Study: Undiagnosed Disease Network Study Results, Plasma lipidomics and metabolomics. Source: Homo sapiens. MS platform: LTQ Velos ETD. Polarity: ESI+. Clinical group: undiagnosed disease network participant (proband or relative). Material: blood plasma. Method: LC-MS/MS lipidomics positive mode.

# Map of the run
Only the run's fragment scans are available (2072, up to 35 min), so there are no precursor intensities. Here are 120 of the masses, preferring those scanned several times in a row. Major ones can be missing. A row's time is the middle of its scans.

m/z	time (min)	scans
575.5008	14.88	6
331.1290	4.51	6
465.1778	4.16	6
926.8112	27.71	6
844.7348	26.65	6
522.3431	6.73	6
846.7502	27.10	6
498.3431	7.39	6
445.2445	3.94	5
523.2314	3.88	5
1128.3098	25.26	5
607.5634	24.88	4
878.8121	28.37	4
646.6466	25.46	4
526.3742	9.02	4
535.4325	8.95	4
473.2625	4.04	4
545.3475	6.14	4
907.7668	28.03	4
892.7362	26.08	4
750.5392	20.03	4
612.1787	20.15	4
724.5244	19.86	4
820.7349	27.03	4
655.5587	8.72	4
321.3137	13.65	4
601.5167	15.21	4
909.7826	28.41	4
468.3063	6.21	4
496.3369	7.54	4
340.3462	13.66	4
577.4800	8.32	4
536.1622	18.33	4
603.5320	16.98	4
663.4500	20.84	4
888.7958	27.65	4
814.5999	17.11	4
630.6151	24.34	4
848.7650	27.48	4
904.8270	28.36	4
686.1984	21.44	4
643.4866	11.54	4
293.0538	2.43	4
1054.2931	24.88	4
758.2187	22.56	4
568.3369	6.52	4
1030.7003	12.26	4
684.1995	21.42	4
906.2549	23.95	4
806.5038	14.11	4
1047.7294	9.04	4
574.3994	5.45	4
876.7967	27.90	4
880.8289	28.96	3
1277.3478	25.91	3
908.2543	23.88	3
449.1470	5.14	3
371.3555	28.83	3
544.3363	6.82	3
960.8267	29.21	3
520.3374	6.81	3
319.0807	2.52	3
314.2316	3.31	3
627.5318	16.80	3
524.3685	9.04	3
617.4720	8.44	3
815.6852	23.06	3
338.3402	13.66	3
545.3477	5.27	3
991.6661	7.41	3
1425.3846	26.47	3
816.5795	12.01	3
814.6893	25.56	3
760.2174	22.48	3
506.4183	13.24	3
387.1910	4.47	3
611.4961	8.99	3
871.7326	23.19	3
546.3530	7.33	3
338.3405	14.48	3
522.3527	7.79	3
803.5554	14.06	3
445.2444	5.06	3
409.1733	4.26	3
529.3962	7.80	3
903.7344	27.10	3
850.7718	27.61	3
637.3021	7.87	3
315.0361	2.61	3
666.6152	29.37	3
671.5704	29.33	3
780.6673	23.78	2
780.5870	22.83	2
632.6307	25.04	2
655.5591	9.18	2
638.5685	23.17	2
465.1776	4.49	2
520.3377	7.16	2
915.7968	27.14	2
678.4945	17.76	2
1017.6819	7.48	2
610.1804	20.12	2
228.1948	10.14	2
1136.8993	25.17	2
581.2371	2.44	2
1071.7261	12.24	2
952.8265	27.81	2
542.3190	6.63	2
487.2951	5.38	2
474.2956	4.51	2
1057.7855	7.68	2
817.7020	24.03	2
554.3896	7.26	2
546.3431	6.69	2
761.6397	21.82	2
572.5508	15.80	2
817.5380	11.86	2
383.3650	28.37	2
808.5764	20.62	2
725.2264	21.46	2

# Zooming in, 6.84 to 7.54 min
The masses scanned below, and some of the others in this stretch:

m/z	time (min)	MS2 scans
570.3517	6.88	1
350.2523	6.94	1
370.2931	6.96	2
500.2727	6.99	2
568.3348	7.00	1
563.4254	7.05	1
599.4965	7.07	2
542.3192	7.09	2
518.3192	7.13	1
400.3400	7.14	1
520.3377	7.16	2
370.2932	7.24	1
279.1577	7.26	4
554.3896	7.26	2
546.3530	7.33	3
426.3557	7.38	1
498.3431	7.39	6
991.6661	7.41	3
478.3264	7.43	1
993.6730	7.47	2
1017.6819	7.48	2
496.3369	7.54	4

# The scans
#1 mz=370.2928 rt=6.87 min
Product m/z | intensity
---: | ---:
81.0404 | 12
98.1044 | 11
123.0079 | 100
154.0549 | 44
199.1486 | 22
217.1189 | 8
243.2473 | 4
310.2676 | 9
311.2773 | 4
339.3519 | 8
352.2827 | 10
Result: Composition C21H40NO4+; not identified further. Estimated probability 0.95.
Peak assignments:
352.2827 C21H38NO3+ (loss of H2O)

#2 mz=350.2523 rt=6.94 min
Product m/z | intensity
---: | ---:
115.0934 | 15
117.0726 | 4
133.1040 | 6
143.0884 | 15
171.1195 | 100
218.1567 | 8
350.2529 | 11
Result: Tentative formulas, best first: C18H40NOS2+, score 0.11. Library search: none.

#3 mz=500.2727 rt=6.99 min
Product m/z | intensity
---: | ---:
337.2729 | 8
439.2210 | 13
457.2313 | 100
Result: Tentatively the lipid LPE 18:2 (C23H44NO7P, [M+Na]+). Estimated probability 0.53.
Peak assignments:
337.2729 C21H37O3+
439.2210 C21H37NaO6P+ (loss of C2H7NO)
457.2313 C21H39NaO7P+ (loss of C2H5N)

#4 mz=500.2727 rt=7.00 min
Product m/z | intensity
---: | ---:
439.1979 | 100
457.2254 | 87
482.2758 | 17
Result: Composition C23H44NNaO7P+; not identified further. This scan alone may not settle the call. Some main peaks are unassigned, so the spectrum may be mixed.

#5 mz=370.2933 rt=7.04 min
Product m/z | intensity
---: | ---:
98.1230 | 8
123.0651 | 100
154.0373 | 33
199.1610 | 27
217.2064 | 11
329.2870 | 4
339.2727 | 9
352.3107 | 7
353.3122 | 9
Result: Tentative composition C21H40NO4+. This scan alone may not settle the call. Estimated probability 0.75.
Peak assignments:
123.0651 C4H11O4+

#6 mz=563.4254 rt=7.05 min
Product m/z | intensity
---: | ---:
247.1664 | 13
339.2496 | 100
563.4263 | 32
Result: Tentative composition C32H60NaO6+. Estimated probability 0.69.
Peak assignments:
247.1664 C14H24NaO2+
339.2496 C18H36NaO4+
563.4263 C32H60NaO6+ (precursor)

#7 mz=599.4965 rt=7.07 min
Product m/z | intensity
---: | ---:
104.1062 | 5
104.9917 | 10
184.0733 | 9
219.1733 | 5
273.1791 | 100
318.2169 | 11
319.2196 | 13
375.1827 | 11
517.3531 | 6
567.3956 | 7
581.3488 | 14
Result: Low-mass fragments fit 104.1062 C5H14NO+. Tentative formulas, best first: C34H67N2O6+, score 0.14. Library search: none.

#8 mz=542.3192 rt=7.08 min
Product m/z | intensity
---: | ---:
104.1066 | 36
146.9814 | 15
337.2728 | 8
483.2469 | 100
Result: C26H50NNaO7P+; most likely C26H50NO7P as [M+Na]+. No structure assigned. Estimated probability 0.97. Class: Glycerophospholipids.
Peak assignments:
104.1066 C5H14NO+
146.9814 C2H5NaO4P+
337.2728 C21H37O3+
483.2469 C23H41NaO7P+ (loss of C3H9N)

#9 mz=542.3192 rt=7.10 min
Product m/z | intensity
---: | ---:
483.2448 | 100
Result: Tentatively the lipid LPC 18:2 (C26H50NO7P, [M+Na]+). Another ion of the same compound would help confirm this. Estimated probability 0.53.
Peak assignments:
483.2448 C23H41NaO7P+ (loss of C3H9N)

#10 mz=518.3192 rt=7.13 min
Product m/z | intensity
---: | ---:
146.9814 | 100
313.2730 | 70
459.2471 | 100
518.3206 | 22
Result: Tentatively the lipid LPC 16:0 (C24H50NO7P, [M+Na]+). Estimated probability 0.64.
Peak assignments:
146.9814 C2H5NaO4P+
313.2730 C19H37O3+
459.2471 C21H41NaO7P+ (loss of C3H9N)
518.3206 C24H50NNaO7P+ (precursor)

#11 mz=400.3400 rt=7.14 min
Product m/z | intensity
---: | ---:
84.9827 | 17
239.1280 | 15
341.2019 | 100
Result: Tentative composition C23H46NO4+. Some main peaks are unassigned, so the spectrum may be mixed.

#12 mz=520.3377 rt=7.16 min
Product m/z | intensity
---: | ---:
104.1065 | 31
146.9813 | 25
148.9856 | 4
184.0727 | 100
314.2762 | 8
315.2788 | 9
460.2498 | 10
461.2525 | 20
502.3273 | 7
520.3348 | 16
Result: Appears at about the same time as scan 9, and together they fit one molecule, C26H50NO7P, as [M+Na]+ there and [M+H]+ here. Tentatively the lipid LPC 18:2 (C26H50NO7P, [M+H]+). Estimated probability 0.53.
Peak assignments:
104.1065 C5H14NO+
184.0727 C5H15NO4P+
502.3273 C26H49NO6P+ (loss of H2O)
520.3348 C26H51NO7P+ (precursor)

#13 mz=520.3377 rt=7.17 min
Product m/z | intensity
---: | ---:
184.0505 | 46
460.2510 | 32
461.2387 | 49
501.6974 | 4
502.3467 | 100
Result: Appears at about the same time as scan 9, and together they fit one molecule, C26H50NO7P, as [M+Na]+ there and [M+H]+ here. That would make the ion C26H51NO7P+.

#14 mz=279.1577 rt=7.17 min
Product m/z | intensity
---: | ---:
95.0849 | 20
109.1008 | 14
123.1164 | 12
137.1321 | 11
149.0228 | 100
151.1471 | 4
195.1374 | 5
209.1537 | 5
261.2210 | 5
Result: C16H23O4+; most likely C16H22O4 as [M+H]+. No structure assigned. Estimated probability 0.93. Class: Benzene and substituted derivatives.
Peak assignments:
95.0849 C7H11+
109.1008 C8H13+
123.1164 C9H15+
137.1321 C10H17+
149.0228 C8H5O3+
151.1471 C11H19+
195.1374 C12H19O2+ (loss of C4H4O2)
209.1537 C13H21O2+ (loss of C3H2O2)

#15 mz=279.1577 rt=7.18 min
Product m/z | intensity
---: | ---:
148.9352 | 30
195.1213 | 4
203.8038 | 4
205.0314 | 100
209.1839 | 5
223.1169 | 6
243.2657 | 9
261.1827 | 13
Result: Composition C16H23O4+; not identified further. This scan alone may not settle the call. Some main peaks are unassigned, so the spectrum may be mixed.

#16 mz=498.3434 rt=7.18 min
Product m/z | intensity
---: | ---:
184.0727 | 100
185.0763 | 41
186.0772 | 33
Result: Tentative composition C24H51NO7P+. The selected precursor is its M+2 isotope peak. Estimated probability 0.83.

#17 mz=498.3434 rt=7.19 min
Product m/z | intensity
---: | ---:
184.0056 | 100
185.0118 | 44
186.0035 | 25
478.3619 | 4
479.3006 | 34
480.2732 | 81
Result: Tentative composition C24H51NO7P+. The selected precursor is its M+2 isotope peak.

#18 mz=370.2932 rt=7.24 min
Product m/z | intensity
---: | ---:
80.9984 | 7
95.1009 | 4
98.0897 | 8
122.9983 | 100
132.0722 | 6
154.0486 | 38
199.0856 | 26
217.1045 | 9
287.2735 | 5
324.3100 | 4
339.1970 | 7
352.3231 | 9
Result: Tentative composition C21H40NO4+. This scan alone may not settle the call.

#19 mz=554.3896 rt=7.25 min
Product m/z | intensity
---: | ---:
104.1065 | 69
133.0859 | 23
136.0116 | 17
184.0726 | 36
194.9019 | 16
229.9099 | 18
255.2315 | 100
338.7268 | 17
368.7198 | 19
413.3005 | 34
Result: Tentative composition C26H57N3O7P+. This scan alone may not settle the call. Estimated probability 0.68.
Peak assignments:
104.1065 C5H14NO+
184.0726 C5H15NO4P+
255.2315 C16H31O2+
413.3005 C20H46O6P+

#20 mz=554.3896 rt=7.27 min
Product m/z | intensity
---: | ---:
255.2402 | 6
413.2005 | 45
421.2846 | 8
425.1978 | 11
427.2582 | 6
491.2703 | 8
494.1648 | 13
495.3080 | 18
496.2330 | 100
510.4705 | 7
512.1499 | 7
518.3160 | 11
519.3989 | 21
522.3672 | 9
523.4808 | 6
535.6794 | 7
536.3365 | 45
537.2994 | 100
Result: Tentative composition C26H57N3O7P+. This scan alone may not settle the call. Some main peaks are unassigned, so the spectrum may be mixed.

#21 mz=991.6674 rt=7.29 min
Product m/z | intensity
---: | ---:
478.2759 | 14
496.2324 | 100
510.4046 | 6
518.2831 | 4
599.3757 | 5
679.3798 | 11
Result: Tentative composition C48H101N2O14P2+. This scan alone may not settle the call.

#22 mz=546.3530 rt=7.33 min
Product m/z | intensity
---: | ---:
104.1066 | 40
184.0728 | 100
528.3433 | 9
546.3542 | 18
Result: Probably LPC 20:3, C28H52NO7P, as [M+H]+. Estimated probability 0.72.
Peak assignments:
104.1066 C5H14NO+
184.0728 C5H15NO4P+
528.3433 C28H51NO6P+ (loss of H2O)
546.3542 C28H53NO7P+ (precursor)

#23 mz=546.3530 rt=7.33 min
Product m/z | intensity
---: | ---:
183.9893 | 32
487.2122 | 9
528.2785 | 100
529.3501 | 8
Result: Composition C28H53NO7P+; not identified further. This scan alone may not settle the call. Some main peaks are unassigned, so the spectrum may be mixed.

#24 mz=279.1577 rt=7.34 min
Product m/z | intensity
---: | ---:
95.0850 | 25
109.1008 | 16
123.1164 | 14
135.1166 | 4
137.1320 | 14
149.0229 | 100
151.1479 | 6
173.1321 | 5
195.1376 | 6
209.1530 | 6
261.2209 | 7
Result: C16H23O4+; most likely C16H22O4 as [M+H]+. No structure assigned. Estimated probability 0.99. Class: Benzene and substituted derivatives.
Peak assignments:
95.0850 C7H11+
109.1008 C8H13+
123.1164 C9H15+
135.1166 C10H15+
137.1320 C10H17+
149.0229 C8H5O3+
151.1479 C11H19+
173.1321 C13H17+
195.1376 C12H19O2+ (loss of C4H4O2)
209.1530 C13H21O2+ (loss of C3H2O2)

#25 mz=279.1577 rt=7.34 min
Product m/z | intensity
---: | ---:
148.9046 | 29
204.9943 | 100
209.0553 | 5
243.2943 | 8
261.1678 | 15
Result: Composition C16H23O4+; not identified further. This scan alone may not settle the call. Some main peaks are unassigned, so the spectrum may be mixed.

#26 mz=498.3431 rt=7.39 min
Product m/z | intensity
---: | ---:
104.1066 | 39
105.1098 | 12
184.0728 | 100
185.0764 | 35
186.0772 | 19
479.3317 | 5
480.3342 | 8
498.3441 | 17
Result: Composition C24H51NO7P+; not identified further. Estimated probability 0.92. Class: Glycerophospholipids. The selected precursor is its M+2 isotope peak.

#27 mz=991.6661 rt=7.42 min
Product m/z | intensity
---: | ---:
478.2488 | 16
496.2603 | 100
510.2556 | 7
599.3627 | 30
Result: Composition C48H101N2O14P2+; not identified further. This scan alone may not settle the call. Estimated probability 0.96.

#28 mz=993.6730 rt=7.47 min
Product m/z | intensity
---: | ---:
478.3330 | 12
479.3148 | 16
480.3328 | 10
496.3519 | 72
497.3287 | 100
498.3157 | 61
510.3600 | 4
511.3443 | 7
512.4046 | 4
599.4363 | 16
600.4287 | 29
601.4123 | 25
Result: Tentative composition C48H101N2O14P2+. The selected precursor is its M+2 isotope peak. Estimated probability 0.86.

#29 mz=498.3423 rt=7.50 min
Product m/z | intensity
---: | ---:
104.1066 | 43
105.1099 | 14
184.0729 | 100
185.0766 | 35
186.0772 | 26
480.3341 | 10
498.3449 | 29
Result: Tentative composition C24H51NO7P+. The selected precursor is its M+2 isotope peak. Estimated probability 0.67.

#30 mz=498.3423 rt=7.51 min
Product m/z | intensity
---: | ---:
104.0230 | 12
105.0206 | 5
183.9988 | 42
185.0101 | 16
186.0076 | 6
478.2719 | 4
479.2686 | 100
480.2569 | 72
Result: Tentative composition C27H48NO7+. This scan alone may not settle the call. Some main peaks are unassigned, so the spectrum may be mixed.

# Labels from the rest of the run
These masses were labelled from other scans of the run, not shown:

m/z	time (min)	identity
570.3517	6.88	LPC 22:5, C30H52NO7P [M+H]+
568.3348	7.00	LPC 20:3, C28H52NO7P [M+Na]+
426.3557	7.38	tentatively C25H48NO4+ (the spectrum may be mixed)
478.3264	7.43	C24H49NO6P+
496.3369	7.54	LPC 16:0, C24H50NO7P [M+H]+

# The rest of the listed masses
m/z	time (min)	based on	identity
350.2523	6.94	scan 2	not assigned
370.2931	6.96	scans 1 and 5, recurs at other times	C21H40NO4+ (perhaps background, or a peak's tail)
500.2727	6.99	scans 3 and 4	tentatively LPE 18:2, C23H44NO7P [M+Na]+
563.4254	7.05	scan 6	tentatively C32H60NaO6+
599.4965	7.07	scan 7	not assigned
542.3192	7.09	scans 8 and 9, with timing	probably [M+Na]+ of the molecule that gives 520.3377 (tentatively LPC 18:2)
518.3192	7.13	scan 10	tentatively LPC 16:0, C24H50NO7P [M+Na]+
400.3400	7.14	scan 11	tentatively C23H46NO4+ (the spectrum may be mixed)
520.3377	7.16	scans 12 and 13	tentatively LPC 18:2, C26H50NO7P [M+H]+
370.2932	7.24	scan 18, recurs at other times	tentatively C21H40NO4+ (perhaps background, or a peak's tail)
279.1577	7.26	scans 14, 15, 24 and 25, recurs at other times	probably C16H22O4 [M+H]+ (perhaps background, or a peak's tail)
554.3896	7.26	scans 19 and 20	tentatively C26H57N3O7P+
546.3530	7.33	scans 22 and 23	likely LPC 20:3, C28H52NO7P [M+H]+
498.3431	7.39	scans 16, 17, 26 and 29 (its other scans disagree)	perhaps an isotope peak of C24H51NO7P+
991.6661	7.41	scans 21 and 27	tentatively C48H101N2O14P2+
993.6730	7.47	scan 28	perhaps an isotope peak of C48H101N2O14P2+
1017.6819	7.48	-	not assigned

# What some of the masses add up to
- At 7.16 min, 2 masses probably come from one molecule, tentatively LPC 18:2 (C26H50NO7P): 520.3377 [M+H]+ and 542.3192 [M+Na]+.